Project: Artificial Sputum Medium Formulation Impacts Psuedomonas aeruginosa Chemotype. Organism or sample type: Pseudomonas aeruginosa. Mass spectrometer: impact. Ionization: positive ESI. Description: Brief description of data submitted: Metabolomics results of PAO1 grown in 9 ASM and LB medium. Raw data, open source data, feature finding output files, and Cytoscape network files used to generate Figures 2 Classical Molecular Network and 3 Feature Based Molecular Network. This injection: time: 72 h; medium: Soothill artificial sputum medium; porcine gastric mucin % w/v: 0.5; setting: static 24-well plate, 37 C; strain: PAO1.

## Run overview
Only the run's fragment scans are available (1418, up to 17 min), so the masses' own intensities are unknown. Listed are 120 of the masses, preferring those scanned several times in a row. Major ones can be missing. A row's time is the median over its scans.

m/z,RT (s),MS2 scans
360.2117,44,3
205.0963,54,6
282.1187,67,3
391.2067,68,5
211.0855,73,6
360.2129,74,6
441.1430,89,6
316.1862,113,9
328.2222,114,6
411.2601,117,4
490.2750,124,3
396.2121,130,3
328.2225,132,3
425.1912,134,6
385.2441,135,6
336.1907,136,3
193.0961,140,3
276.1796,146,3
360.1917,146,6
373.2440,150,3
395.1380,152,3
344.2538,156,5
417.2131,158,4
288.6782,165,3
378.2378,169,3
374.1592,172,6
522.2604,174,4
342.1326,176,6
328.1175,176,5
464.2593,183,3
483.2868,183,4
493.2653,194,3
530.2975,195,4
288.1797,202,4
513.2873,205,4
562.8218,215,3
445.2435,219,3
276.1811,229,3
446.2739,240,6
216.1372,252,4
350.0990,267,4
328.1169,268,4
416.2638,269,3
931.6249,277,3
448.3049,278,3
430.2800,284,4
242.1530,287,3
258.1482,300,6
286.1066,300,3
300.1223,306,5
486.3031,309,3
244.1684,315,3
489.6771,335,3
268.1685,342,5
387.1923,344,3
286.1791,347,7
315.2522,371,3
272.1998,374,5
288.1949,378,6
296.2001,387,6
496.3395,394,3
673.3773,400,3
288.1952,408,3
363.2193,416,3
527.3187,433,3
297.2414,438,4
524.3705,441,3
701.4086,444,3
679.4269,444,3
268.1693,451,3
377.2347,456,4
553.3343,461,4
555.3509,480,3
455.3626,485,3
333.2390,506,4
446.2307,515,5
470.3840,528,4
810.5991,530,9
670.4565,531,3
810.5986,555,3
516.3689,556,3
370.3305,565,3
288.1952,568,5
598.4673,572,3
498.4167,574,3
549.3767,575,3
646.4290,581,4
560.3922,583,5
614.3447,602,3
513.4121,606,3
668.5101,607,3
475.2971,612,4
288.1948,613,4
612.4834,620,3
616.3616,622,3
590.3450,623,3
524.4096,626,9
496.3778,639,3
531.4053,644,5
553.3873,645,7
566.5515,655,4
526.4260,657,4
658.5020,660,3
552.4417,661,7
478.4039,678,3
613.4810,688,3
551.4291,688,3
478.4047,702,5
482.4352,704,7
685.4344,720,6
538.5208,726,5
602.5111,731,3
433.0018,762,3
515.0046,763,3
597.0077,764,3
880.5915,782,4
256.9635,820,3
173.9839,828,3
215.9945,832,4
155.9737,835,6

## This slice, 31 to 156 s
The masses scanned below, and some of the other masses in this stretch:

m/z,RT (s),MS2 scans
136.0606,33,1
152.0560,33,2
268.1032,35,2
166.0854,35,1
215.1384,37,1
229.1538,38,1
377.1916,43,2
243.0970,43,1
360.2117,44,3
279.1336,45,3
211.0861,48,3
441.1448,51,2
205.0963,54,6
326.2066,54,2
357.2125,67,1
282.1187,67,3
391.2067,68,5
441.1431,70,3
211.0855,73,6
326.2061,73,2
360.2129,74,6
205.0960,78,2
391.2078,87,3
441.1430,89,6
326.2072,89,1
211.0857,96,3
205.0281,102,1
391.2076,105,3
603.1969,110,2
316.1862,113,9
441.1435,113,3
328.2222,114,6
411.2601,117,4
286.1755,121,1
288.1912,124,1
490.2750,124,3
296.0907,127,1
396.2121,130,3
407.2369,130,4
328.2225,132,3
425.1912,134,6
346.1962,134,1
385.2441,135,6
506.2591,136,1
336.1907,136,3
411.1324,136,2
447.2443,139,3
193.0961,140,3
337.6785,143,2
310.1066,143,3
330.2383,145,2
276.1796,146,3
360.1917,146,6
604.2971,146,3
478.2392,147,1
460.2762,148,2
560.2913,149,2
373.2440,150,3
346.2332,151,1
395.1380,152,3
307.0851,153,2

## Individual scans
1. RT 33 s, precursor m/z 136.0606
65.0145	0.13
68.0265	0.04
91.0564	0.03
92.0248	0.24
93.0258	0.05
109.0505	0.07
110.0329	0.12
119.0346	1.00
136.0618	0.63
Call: The ion is C5H6N5+. Likely class: Imidazopyrimidines.
Peak assignments: 92.0248 = C4H2N3+ loss of CH4N2 | 109.0505 = C4H5N4+ loss of HCN | 119.0346 = C5H3N4+ loss of NH3 | 136.0618 = precursor

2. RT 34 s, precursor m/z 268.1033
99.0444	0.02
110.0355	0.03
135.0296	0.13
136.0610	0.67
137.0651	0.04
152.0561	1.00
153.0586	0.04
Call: Likely formula C10H13N5O4 ([M+H]+, ion C10H14N5O4+).
Chance of each structure for C10H13N5O4 [M+H]+: 2'-Deoxyguanosine, N=c1nc(O)c2ncn(C3CC(O)C(CO)O3)c2[nH]1: 20% | Nc1nc(=O)c2ncn(C3OC(CO)CC3O)c2[nH]1: 6% | Oxetanocin G, N=c1nc(O)c2ncn(C3OC(CO)C3CO)c2[nH]1: 4% | something else: 70%
Peak assignments: 135.0296 = C5H3N4O+ | 136.0610 = C5H6N5+ | 152.0561 = C5H6N5O+

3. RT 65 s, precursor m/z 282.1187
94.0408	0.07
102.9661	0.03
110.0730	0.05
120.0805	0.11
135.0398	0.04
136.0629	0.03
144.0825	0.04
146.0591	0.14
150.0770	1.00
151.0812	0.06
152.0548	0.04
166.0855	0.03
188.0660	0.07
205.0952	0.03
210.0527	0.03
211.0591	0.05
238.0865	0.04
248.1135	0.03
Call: The ion is C11H16N5O4+.
Peak assignments: 120.0805 = C8H10N+ | 146.0591 = C9H8NO+ | 150.0770 = C6H8N5+ | 188.0660 = C6H10N3O4+ loss of C5H6N2 | 211.0591 = C11H7N4O+

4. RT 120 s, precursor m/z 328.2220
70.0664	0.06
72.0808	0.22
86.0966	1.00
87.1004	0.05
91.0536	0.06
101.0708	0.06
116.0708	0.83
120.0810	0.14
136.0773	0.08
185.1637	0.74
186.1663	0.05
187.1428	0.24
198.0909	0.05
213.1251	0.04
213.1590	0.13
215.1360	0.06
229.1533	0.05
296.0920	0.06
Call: Likely formula C16H29N3O4 ([M+H]+, ion C16H30N3O4+). Likely class: Carboxylic acids and derivatives.
Chance of each structure for C16H29N3O4 [M+H]+: Ile-Val-Pro, CCC(C)C(N)C(=O)NC(C(=O)N1CCCC1C(=O)O)C(C)C: 10% | Val-Ile-Pro, CCC(C)C(NC(=O)C(N)C(C)C)C(=O)N1CCCC1C(=O)O: 8% | Leu-Val-Pro, CC(C)CC(N)C(=O)NC(C(=O)N1CCCC1C(=O)O)C(C)C: 6% | Val-Leu-Pro, CC(C)CC(NC(=O)C(N)C(C)C)C(=O)N1CCCC1C(=O)O: 4% | something else: 72%
Peak assignments: 72.0808 = C4H10N+ | 86.0966 = C5H12N+ | 91.0536 = C7H7+ | 101.0708 = C4H9N2O+ | 116.0708 = C5H10NO2+ | 120.0810 = C8H10N+ | 185.1637 = C10H21N2O+ | 187.1428 = C9H19N2O2+ | 213.1590 = C11H21N2O2+ | 229.1533 = C11H21N2O3+ loss of C5H9NO

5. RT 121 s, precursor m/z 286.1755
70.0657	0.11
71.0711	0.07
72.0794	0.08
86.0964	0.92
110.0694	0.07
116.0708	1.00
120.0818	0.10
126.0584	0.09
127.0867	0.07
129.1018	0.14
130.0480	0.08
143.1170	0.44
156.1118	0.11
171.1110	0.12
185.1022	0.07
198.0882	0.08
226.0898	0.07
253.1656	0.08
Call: Likely formula C13H23N3O4 ([M+H]+, ion C13H24N3O4+).
Chance of each structure for C13H23N3O4 [M+H]+: CC(C)CC(N)C(=O)NCC(=O)N1CCCC1C(=O)O: 7% | Ile-Gly-Pro, CCC(C)C(N)C(=O)NCC(=O)N1CCCC1C(=O)O: 7% | Gly-Leu-Pro, CC(C)CC(NC(=O)CN)C(=O)N1CCCC1C(=O)O: 4% | something else: 82%
Peak assignments: 70.0657 = C4H8N+ | 72.0794 = C4H10N+ | 86.0964 = C5H12N+ | 116.0708 = C5H10NO2+ | 127.0867 = C6H11N2O+ | 129.1018 = C6H13N2O+ | 130.0480 = C5H8NO3+ | 143.1170 = C7H15N2O+ | 156.1118 = C7H14N3O+ | 171.1110 = C8H15N2O2+

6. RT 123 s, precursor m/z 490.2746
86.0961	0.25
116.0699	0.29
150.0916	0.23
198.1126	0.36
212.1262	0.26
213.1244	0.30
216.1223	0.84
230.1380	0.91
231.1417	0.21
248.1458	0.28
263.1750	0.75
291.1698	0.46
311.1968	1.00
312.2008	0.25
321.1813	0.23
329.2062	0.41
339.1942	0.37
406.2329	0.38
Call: Likely formula C22H39N3O9 ([M+H]+, ion C22H40N3O9+). Likely class: Carboxylic acids and derivatives.
Peak assignments: 86.0961 = C5H12N+ | 116.0699 = C5H10NO2+ | 150.0916 = C9H12NO+ | 198.1126 = C10H16NO3+ | 212.1262 = C11H18NO3+ | 216.1223 = C10H18NO4+ | 230.1380 = C11H20NO4+ | 263.1750 = C15H23N2O2+ | 329.2062 = C16H29N2O5+ | 406.2329 = C21H32N3O5+

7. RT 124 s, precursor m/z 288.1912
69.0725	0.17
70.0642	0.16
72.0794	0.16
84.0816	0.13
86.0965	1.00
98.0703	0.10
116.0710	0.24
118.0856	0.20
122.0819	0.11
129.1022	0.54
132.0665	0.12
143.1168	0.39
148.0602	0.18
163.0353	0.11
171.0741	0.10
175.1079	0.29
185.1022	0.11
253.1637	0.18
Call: Best ion formula, uncertain: C13H26N3O4+.
Chance of each structure for C13H25N3O4 [M+H]+: Gly-Ile-Val, CCC(C)C(NC(=O)CN)C(=O)NC(C(=O)O)C(C)C: 9% | Ile-Gly-Val, CCC(C)C(N)C(=O)NCC(=O)NC(C(=O)O)C(C)C: 7% | Leu-Gly-Val, CC(C)CC(N)C(=O)NCC(=O)NC(C(=O)O)C(C)C: 6% | Gly-Leu-Val, CC(C)CC(NC(=O)CN)C(=O)NC(C(=O)O)C(C)C: 4% | CCCC(NC(=O)CNC(=O)C(N)CC(C)C)C(=O)O (in silico): 4% | something else: 70%
Peak assignments: 70.0642 = C4H8N+ | 72.0794 = C4H10N+ | 84.0816 = C5H10N+ | 86.0965 = C5H12N+ | 98.0703 = C4H8N3+ | 116.0710 = C5H10NO2+ | 118.0856 = C5H12NO2+ | 122.0819 = C4H12NO3+ | 129.1022 = C6H13N2O+ | 143.1168 = C7H15N2O+ | 148.0602 = C5H10NO4+ | 175.1079 = C7H15N2O3+

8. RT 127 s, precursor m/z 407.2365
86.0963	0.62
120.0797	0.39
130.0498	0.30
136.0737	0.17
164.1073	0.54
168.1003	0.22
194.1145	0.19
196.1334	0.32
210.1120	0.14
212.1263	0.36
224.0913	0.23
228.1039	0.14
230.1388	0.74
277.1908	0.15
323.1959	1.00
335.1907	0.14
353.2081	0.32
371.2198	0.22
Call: Best ion formula, uncertain: C18H35N2O8+. This scan alone may not settle the call.
Peak assignments: 86.0963 = C5H12N+ | 120.0797 = C8H10N+ | 130.0498 = C5H8NO3+ | 164.1073 = C10H14NO+ | 168.1003 = C9H14NO2+ | 196.1334 = C11H18NO2+ | 210.1120 = C11H16NO3+ | 212.1263 = C11H18NO3+ | 230.1388 = C11H20NO4+ | 277.1908 = C16H25N2O2+ | 323.1959 = C17H27N2O4+ | 353.2081 = C18H29N2O5+ loss of 3 H2O

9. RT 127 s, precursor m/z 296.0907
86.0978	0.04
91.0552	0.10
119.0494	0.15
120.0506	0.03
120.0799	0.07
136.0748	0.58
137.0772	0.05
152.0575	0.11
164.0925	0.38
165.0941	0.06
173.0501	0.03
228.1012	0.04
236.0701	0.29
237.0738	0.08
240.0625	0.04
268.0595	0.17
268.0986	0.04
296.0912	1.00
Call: Reads as metal adduct ion.

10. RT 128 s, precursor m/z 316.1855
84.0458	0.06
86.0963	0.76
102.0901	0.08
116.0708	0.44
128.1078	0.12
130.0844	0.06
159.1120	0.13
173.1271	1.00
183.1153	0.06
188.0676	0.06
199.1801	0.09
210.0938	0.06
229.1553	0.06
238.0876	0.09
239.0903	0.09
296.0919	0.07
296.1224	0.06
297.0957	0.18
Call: Likely formula C14H25N3O5 ([M+H]+, ion C14H26N3O5+). Likely class: Carboxylic acids and derivatives.
Chance of each structure for C14H25N3O5 [M+H]+: Ser-Leu-Pro, CC(C)CC(NC(=O)C(N)CO)C(=O)N1CCCC1C(=O)O: 19% | Leu-Ser-Pro, CC(C)CC(N)C(=O)NC(CO)C(=O)N1CCCC1C(=O)O: 13% | Ser-Ile-Pro, CCC(C)C(NC(=O)C(N)CO)C(=O)N1CCCC1C(=O)O: 13% | Thr-Val-Pro, CC(C)C(NC(=O)C(N)C(C)O)C(=O)N1CCCC1C(=O)O: 10% | Ile-Ser-Pro, CCC(C)C(N)C(=O)NC(CO)C(=O)N1CCCC1C(=O)O: 6% | something else: 39%
Peak assignments: 86.0963 = C5H12N+ | 102.0901 = C5H12NO+ | 116.0708 = C5H10NO2+ | 159.1120 = C7H15N2O2+ | 173.1271 = C8H17N2O2+ | 199.1801 = C11H23N2O+ | 229.1553 = C11H21N2O3+ loss of C3H5NO2

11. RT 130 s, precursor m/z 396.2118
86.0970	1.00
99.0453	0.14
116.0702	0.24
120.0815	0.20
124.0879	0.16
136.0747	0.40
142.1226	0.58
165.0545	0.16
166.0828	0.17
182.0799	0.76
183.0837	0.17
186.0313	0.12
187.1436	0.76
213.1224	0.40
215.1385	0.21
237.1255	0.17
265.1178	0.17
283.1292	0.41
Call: [M+H]+ of C19H29N3O6; a weak lead is Ile-Thr-Tyr, CCC(C)C(N)C(=O)NC(C(=O)NC(Cc1ccc(O)cc1)C(=O)O)C(C)O or something close to it. Likely class: Polypeptides.
Peak assignments: 86.0970 = C5H12N+ | 116.0702 = C5H10NO2+ | 120.0815 = C8H10N+ | 136.0747 = C8H10NO+ | 142.1226 = C8H16NO+ | 165.0545 = C9H9O3+ | 182.0799 = C9H12NO3+ | 187.1436 = C9H19N2O2+ | 213.1224 = C10H17N2O3+ | 215.1385 = C10H19N2O3+ | 237.1255 = C17H17O+ | 265.1178 = C13H17N2O4+ | 283.1292 = C13H19N2O5+

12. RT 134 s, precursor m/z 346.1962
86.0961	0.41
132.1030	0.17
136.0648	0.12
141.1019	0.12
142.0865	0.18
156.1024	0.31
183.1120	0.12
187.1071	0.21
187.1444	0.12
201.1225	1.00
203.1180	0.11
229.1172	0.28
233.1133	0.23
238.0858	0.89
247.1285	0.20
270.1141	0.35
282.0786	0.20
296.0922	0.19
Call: Likely formula C15H27N3O6 ([M+H]+, ion C15H28N3O6+).
Peak assignments: 86.0961 = C5H12N+ | 141.1019 = C7H13N2O+ | 142.0865 = C7H12NO2+ | 156.1024 = C8H14NO2+ | 183.1120 = C9H15N2O2+ | 187.1071 = C8H15N2O3+ | 187.1444 = C9H19N2O2+ | 201.1225 = C9H17N2O3+ | 203.1180 = C12H15N2O+ | 229.1172 = C10H17N2O4+ | 233.1133 = C9H17N2O5+ | 247.1285 = C10H19N2O5+ loss of C5H9NO

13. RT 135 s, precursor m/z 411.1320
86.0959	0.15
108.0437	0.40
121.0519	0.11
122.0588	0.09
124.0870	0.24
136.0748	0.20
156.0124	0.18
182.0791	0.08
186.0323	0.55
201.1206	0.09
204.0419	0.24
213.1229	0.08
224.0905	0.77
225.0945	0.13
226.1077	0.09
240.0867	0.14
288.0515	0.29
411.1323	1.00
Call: Likely formula C17H22N4O6S ([M+H]+, ion C17H23N4O6S+).
Chance of each structure for C17H22N4O6S [M+H]+: Cc1cc(C)nc(NS(=O)(=O)c2ccc(NC3OCC(O)C(O)C3O)cc2)n1 (in silico): 17% | something else: 83%
Peak assignments: 86.0959 = C5H12N+ | 108.0437 = C6H6NO+ | 122.0588 = C7H8NO+ | 124.0870 = C6H10N3+ | 136.0748 = C8H10NO+ | 213.1229 = C10H17N2O3+ | 224.0905 = C11H14NO4+ | 226.1077 = C11H16NO4+ | 240.0867 = C11H14NO5+ | 288.0515 = C11H14NO6S+ | 411.1323 = precursor

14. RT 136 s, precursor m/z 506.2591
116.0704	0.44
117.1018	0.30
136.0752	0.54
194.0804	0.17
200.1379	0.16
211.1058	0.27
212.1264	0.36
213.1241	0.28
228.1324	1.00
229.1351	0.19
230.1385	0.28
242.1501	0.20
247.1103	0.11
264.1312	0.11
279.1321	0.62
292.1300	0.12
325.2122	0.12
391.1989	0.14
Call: Likely formula C24H35N5O7 ([M+H]+, ion C24H36N5O7+).
Chance of each structure for C24H35N5O7 [M+H]+: CC(C)C(N)C(=O)NC(CCC(N)=O)C(=O)NC(Cc1ccc(O)cc1)C(=O)N1CCCC1C(=O)O (in silico): 22% | something else: 78%
Peak assignments: 116.0704 = C5H10NO2+ | 117.1018 = C5H13N2O+ | 136.0752 = C8H10NO+ | 194.0804 = C10H12NO3+ | 200.1379 = C9H18N3O2+ | 211.1058 = C10H15N2O3+ | 212.1264 = C11H18NO3+ | 213.1241 = C10H17N2O3+ | 228.1324 = C10H18N3O3+ | 247.1103 = C18H15O+ | 279.1321 = C14H19N2O4+

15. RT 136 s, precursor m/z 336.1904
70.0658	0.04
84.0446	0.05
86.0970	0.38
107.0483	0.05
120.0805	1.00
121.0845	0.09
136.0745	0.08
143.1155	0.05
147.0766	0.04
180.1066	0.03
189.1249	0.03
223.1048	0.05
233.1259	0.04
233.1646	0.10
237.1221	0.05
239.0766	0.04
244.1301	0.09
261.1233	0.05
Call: Likely formula C17H25N3O4 ([M+H]+, ion C17H26N3O4+).
Chance of each structure for C17H25N3O4 [M+H]+: Phe-Leu-Gly, CC(C)CC(NC(=O)C(N)Cc1ccccc1)C(=O)NCC(=O)O: 11% | Phe-Ile-Gly, CCC(C)C(NC(=O)C(N)Cc1ccccc1)C(=O)NCC(=O)O: 10% | something else: 79%
Peak assignments: 70.0658 = C4H8N+ | 84.0446 = C4H6NO+ | 86.0970 = C5H12N+ | 107.0483 = C7H7O+ | 120.0805 = C8H10N+ | 136.0745 = C8H10NO+ | 147.0766 = C5H11N2O3+ | 233.1646 = C14H21N2O+ | 237.1221 = C12H17N2O3+ loss of C5H9NO | 244.1301 = C10H18N3O4+ loss of C7H8 | 261.1233 = C14H17N2O3+ loss of C3H9NO

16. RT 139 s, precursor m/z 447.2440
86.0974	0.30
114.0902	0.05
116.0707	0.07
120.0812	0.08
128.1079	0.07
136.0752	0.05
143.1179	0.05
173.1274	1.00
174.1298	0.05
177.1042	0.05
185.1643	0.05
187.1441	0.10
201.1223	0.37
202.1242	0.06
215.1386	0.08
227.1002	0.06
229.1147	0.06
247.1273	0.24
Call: Likely formula C19H34N4O8 ([M+H]+, ion C19H35N4O8+).
Peak assignments: 114.0902 = C6H12NO+ | 116.0707 = C5H10NO2+ | 120.0812 = C8H10N+ | 136.0752 = C8H10NO+ | 143.1179 = C7H15N2O+ | 173.1274 = C8H17N2O2+ | 185.1643 = C10H21N2O+ | 187.1441 = C9H19N2O2+ | 201.1223 = C9H17N2O3+ | 215.1386 = C10H19N2O3+ | 227.1002 = C10H15N2O4+ | 229.1147 = C5H17N4O6+ | 247.1273 = C10H19N2O5+

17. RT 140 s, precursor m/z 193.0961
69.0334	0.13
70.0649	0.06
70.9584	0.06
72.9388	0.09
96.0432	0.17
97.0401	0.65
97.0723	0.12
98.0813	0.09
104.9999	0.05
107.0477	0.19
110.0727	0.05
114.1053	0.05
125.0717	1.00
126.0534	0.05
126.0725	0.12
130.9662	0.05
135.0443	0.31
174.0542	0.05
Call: The ion is C10H13N2O2+.
Chance of each structure for C10H12N2O2 [M+H]+: Azetidomonamide B, CC=CC(=O)NC1=CC(=O)C2CCN12: 45% | something else: 55%
Peak assignments: 69.0334 = C4H5O+ | 70.0649 = C4H8N+ | 96.0432 = C5H6NO+ loss of C5H7NO | 97.0401 = C4H5N2O+ loss of C6H8O | 107.0477 = C7H7O+ loss of C3H6N2O | 125.0717 = C6H9N2O+ loss of C4H4O | 126.0534 = C6H8NO2+ loss of C4H5N | 135.0443 = C8H7O2+ loss of C2H6N2

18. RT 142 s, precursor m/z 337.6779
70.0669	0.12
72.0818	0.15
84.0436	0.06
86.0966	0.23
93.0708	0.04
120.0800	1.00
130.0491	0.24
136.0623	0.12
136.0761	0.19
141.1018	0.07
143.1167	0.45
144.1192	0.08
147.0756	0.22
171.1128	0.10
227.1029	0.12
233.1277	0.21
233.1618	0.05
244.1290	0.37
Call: By mass alone: 136.0761 C8H10NO+, 130.0491 C5H8NO3+, 120.0800 C8H10N+, 86.0966 C5H12N+, 72.0818 C4H10N+. Commonly read as 136.0761 (tyrosine immonium), 120.0800 (phenylalanine immonium), 86.0966 (leucine or isoleucine immonium), though other structures fit.

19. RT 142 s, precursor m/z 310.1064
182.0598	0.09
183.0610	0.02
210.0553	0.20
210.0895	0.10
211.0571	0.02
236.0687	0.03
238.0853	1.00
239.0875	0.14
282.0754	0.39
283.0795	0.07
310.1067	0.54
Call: Best ion formula, uncertain: C18H16NO4+.
Peak assignments: 182.0598 = C12H8NO+ | 210.0553 = C13H8NO2+ | 210.0895 = C14H12NO+ | 238.0853 = C15H12NO2+ loss of C3H4O2 | 282.0754 = C16H12NO4+ loss of C2H4 | 310.1067 = precursor

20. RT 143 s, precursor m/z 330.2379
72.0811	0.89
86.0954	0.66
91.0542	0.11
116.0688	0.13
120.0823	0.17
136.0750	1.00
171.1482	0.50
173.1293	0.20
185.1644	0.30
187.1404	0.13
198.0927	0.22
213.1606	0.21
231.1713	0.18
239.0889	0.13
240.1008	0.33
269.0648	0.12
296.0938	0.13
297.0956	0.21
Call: Likely formula C16H31N3O4 ([M+H]+, ion C16H32N3O4+).
Peak assignments: 72.0811 = C4H10N+ | 86.0954 = C5H12N+ | 91.0542 = C7H7+ | 116.0688 = C5H10NO2+ | 136.0750 = C8H10NO+ | 171.1482 = C9H19N2O+ | 185.1644 = C10H21N2O+

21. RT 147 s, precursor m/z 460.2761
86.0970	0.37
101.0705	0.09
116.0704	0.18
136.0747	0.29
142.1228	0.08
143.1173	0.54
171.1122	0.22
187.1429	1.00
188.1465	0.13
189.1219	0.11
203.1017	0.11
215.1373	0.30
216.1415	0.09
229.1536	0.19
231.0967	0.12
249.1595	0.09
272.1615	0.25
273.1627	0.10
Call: Best ion formula, uncertain: C20H38N5O7+.
Peak assignments: 86.0970 = C5H12N+ | 101.0705 = C4H9N2O+ | 116.0704 = C5H10NO2+ | 136.0747 = C8H10NO+ | 142.1228 = C8H16NO+ | 143.1173 = C7H15N2O+ | 171.1122 = C8H15N2O2+ | 187.1429 = C9H19N2O2+ | 189.1219 = C8H17N2O3+ | 203.1017 = C8H15N2O4+ | 215.1373 = C10H19N2O3+ | 229.1536 = C11H21N2O3+ | 231.0967 = C9H15N2O5+ | 249.1595 = C14H21N2O2+

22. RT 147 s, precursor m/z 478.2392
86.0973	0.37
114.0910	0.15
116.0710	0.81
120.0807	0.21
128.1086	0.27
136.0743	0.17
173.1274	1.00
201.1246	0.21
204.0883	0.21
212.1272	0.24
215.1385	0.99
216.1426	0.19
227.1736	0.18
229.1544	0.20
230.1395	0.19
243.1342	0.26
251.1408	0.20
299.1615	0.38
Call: Likely formula C20H35N3O10 ([M+H]+, ion C20H36N3O10+).
Peak assignments: 86.0973 = C5H12N+ | 114.0910 = C6H12NO+ | 116.0710 = C5H10NO2+ | 120.0807 = C8H10N+ | 136.0743 = C8H10NO+ | 173.1274 = C8H17N2O2+ | 212.1272 = C11H18NO3+ | 215.1385 = C10H19N2O3+ | 227.1736 = C12H23N2O2+ | 229.1544 = C11H21N2O3+ | 230.1395 = C11H20NO4+ | 243.1342 = C11H19N2O4+ | 251.1408 = C18H19O+

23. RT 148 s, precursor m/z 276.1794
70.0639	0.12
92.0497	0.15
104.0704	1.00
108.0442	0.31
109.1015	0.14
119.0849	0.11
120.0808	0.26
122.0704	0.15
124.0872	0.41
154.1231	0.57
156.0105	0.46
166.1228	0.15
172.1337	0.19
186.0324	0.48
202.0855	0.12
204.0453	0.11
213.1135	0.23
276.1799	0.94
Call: Best ion formula, uncertain: C13H26NO5+.
Peak assignments: 70.0639 = C4H8N+ | 92.0497 = C6H6N+ | 104.0704 = C4H10NO2+ | 108.0442 = C6H6NO+ | 109.1015 = C8H13+ | 119.0849 = C9H11+ | 120.0808 = C8H10N+ | 154.1231 = C9H16NO+ | 166.1228 = C10H16NO+ | 172.1337 = C9H18NO2+ | 276.1799 = precursor

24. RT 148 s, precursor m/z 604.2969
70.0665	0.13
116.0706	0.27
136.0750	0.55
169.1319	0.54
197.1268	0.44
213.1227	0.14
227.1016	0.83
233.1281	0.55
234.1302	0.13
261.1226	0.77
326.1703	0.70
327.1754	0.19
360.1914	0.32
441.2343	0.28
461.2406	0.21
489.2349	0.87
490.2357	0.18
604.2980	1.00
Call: Likely beta-casochemotide-1, CC(C)C(NC(=O)C1CCCN1C(=O)C(N)Cc1ccc(O)cc1)C(=O)NC(CCC(=O)O)C(=O)N1CCCC1C(=O)O or a close isomer (C29H41N5O9, [M+H]+). Likely class: Polypeptides.
Peak assignments: 116.0706 = C5H10NO2+ | 136.0750 = C8H10NO+ | 169.1319 = C9H17N2O+ | 197.1268 = C10H17N2O2+ | 213.1227 = C10H17N2O3+ | 227.1016 = C10H15N2O4+ | 233.1281 = C13H17N2O2+ | 261.1226 = C14H17N2O3+ | 326.1703 = C15H24N3O5+ | 604.2980 = precursor

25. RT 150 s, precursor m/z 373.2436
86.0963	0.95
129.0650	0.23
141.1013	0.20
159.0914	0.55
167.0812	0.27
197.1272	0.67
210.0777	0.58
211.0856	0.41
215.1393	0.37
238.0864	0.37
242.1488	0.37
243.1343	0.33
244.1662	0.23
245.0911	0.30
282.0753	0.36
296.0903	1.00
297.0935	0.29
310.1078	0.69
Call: Best ion formula, uncertain: C17H33N4O5+.
Peak assignments: 86.0963 = C5H12N+ | 129.0650 = C5H9N2O2+ | 141.1013 = C7H13N2O+ | 159.0914 = C10H11N2+ | 167.0812 = C8H11N2O2+ | 197.1272 = C10H17N2O2+ | 215.1393 = C10H19N2O3+ | 242.1488 = C11H20N3O3+ | 243.1343 = C11H19N2O4+

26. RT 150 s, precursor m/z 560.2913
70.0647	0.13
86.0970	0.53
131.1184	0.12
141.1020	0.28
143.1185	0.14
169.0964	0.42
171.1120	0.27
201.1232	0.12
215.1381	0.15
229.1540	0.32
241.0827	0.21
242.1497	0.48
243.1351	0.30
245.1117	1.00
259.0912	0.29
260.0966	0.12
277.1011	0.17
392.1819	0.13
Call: Likely formula C24H41N5O10 ([M+H]+, ion C24H42N5O10+). Likely class: Polypeptides. This scan alone may not settle the call.
Chance of each structure for C24H41N5O10 [M+H]+: CCC(C)C(NC(=O)C(CCC(=O)O)NC(=O)C(N)C(C)O)C(=O)N1CCCC1C(=O)NC(C(=O)O)C(C)O (in silico): 11% | CC(C)CC(NC(=O)C(CCC(=O)O)NC(=O)C(N)C(C)O)C(=O)N1CCCC1C(=O)NC(C(=O)O)C(C)O (in silico): 7% | something else: 82%
Peak assignments: 70.0647 = C4H8N+ | 86.0970 = C5H12N+ | 131.1184 = C6H15N2O+ | 141.1020 = C7H13N2O+ | 143.1185 = C7H15N2O+ | 169.0964 = C8H13N2O2+ | 171.1120 = C8H15N2O2+ | 201.1232 = C9H17N2O3+ | 215.1381 = C10H19N2O3+ | 229.1540 = C11H21N2O3+ | 241.0827 = C10H13N2O5+ | 242.1497 = C11H20N3O3+ | 245.1117 = C10H17N2O5+ | 259.0912 = C10H15N2O6+

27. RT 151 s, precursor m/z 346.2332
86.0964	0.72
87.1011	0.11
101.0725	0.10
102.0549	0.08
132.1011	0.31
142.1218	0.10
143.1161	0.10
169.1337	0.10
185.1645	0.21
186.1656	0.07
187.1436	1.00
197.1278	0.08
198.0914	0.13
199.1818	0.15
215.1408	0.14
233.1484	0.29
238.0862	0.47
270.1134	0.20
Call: Likely formula C16H31N3O5 ([M+H]+, ion C16H32N3O5+).
Peak assignments: 86.0964 = C5H12N+ | 102.0549 = C4H8NO2+ | 132.1011 = C6H14NO2+ | 142.1218 = C8H16NO+ | 143.1161 = C7H15N2O+ | 169.1337 = C9H17N2O+ | 185.1645 = C10H21N2O+ | 187.1436 = C9H19N2O2+ | 197.1278 = C10H17N2O2+ | 233.1484 = C10H21N2O4+

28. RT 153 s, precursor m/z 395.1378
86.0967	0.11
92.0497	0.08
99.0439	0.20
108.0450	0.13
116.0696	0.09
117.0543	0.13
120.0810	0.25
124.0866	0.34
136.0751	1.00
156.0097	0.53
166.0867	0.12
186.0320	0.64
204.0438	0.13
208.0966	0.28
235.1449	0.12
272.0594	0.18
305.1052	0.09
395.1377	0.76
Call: Best ion formula, uncertain: C17H23N4O5S+.
Peak assignments: 86.0967 = C5H12N+ | 92.0497 = C6H6N+ | 99.0439 = C5H7O2+ | 108.0450 = C6H6NO+ | 116.0696 = C5H10NO2+ | 117.0543 = C5H9O3+ | 120.0810 = C8H10N+ | 124.0866 = C6H10N3+ | 136.0751 = C8H10NO+ | 166.0867 = C9H12NO2+ | 208.0966 = C11H14NO3+ | 235.1449 = C13H19N2O2+ | 272.0594 = C11H14NO5S+ | 305.1052 = C14H17N4O2S+ loss of C3H6O3 | 395.1377 = precursor

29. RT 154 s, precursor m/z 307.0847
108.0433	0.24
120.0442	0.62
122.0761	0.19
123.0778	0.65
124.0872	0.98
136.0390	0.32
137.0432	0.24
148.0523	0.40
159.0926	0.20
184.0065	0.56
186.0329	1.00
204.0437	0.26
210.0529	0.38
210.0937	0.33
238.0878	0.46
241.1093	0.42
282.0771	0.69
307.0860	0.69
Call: [M+H]+ of C13H14N4O3S; best candidate, uncertain: Cc1cc(C)nc(NS(=O)(=O)c2ccc(NC=O)cc2)n1. Likely class: Benzene and substituted derivatives.
Chance of each structure for C13H14N4O3S [M+H]+: Cc1cc(C)nc(NS(=O)(=O)c2ccc(NC=O)cc2)n1: 54% | formylsulfamethin, Cc1cc(NS(=O)(=O)c2ccc(NC=O)cc2)nc(C)n1: 3% | something else: 43%
Peak assignments: 108.0433 = C6H6NO+ | 120.0442 = C7H6NO+ | 124.0872 = C6H10N3+ | 136.0390 = C7H6NO2+ | 148.0523 = C4H10N3OS+ | 184.0065 = C7H6NO3S+ | 186.0329 = C6H8N3O2S+ | 204.0437 = C6H10N3O3S+ | 241.1093 = C13H13N4O+ loss of H2O2S | 307.0860 = precursor

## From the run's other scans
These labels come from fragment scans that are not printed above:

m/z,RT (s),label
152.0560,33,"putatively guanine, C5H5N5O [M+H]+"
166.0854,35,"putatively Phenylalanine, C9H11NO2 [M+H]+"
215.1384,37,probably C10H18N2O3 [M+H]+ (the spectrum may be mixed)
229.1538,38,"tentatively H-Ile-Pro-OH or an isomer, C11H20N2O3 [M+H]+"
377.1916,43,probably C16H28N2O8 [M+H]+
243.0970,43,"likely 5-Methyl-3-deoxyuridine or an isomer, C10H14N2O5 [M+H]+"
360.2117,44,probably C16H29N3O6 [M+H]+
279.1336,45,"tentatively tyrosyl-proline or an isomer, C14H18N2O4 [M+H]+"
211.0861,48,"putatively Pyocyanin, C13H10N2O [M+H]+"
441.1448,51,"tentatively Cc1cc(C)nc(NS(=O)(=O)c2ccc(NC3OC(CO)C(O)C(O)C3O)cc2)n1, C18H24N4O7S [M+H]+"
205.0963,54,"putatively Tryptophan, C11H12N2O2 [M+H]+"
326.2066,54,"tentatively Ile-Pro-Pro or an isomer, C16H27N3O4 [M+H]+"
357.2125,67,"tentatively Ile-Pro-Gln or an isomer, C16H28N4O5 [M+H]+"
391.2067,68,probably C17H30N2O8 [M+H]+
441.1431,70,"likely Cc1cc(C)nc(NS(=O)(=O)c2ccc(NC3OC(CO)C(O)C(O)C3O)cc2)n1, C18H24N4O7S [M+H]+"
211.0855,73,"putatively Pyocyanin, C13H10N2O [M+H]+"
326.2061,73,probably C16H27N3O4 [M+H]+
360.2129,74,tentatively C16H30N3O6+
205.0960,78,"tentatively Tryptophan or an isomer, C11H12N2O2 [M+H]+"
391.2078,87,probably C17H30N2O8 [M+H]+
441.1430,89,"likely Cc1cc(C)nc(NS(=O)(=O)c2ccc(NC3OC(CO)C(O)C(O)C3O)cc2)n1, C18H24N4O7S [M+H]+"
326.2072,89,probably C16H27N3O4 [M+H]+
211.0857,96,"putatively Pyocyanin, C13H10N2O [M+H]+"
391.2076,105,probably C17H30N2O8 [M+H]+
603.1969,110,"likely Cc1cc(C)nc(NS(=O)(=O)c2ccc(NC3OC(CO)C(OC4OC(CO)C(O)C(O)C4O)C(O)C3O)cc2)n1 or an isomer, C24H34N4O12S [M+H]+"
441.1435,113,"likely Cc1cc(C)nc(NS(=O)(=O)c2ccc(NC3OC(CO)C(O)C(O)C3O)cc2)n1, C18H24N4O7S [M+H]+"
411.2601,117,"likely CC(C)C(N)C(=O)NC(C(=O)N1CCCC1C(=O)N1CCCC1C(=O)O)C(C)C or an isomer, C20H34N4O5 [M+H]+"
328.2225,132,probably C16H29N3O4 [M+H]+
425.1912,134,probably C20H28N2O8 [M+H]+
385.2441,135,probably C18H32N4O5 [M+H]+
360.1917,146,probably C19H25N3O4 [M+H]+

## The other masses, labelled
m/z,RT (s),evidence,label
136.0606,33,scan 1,C5H6N5+
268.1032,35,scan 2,probably C10H13N5O4 [M+H]+
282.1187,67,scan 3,C11H16N5O4+
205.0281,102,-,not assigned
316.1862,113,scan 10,probably C14H25N3O5 [M+H]+
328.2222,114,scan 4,probably C16H29N3O4 [M+H]+
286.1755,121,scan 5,probably C13H23N3O4 [M+H]+
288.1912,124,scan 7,tentatively C13H26N3O4+
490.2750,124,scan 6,probably C22H39N3O9 [M+H]+
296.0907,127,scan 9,probably a metal adduct ion
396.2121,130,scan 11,"tentatively Ile-Thr-Tyr or an isomer, C19H29N3O6 [M+H]+"
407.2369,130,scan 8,tentatively C18H35N2O8+
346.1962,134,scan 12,probably C15H27N3O6 [M+H]+
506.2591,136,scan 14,probably C24H35N5O7 [M+H]+
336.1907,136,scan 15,probably C17H25N3O4 [M+H]+
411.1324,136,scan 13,probably C17H22N4O6S [M+H]+
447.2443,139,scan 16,probably C19H34N4O8 [M+H]+
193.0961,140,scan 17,C10H13N2O2+
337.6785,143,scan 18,not assigned
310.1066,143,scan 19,tentatively C18H16NO4+
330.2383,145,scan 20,probably C16H31N3O4 [M+H]+
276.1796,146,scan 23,tentatively C13H26NO5+
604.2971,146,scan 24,"likely beta-casochemotide-1 or an isomer, C29H41N5O9 [M+H]+"
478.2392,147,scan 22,probably C20H35N3O10 [M+H]+
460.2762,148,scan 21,tentatively C20H38N5O7+
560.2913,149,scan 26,probably C24H41N5O10 [M+H]+
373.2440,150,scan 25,tentatively C17H33N4O5+
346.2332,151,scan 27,probably C16H31N3O5 [M+H]+
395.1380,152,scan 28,tentatively C17H23N4O5S+
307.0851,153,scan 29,"tentatively Cc1cc(C)nc(NS(=O)(=O)c2ccc(NC=O)cc2)n1, C13H14N4O3S [M+H]+"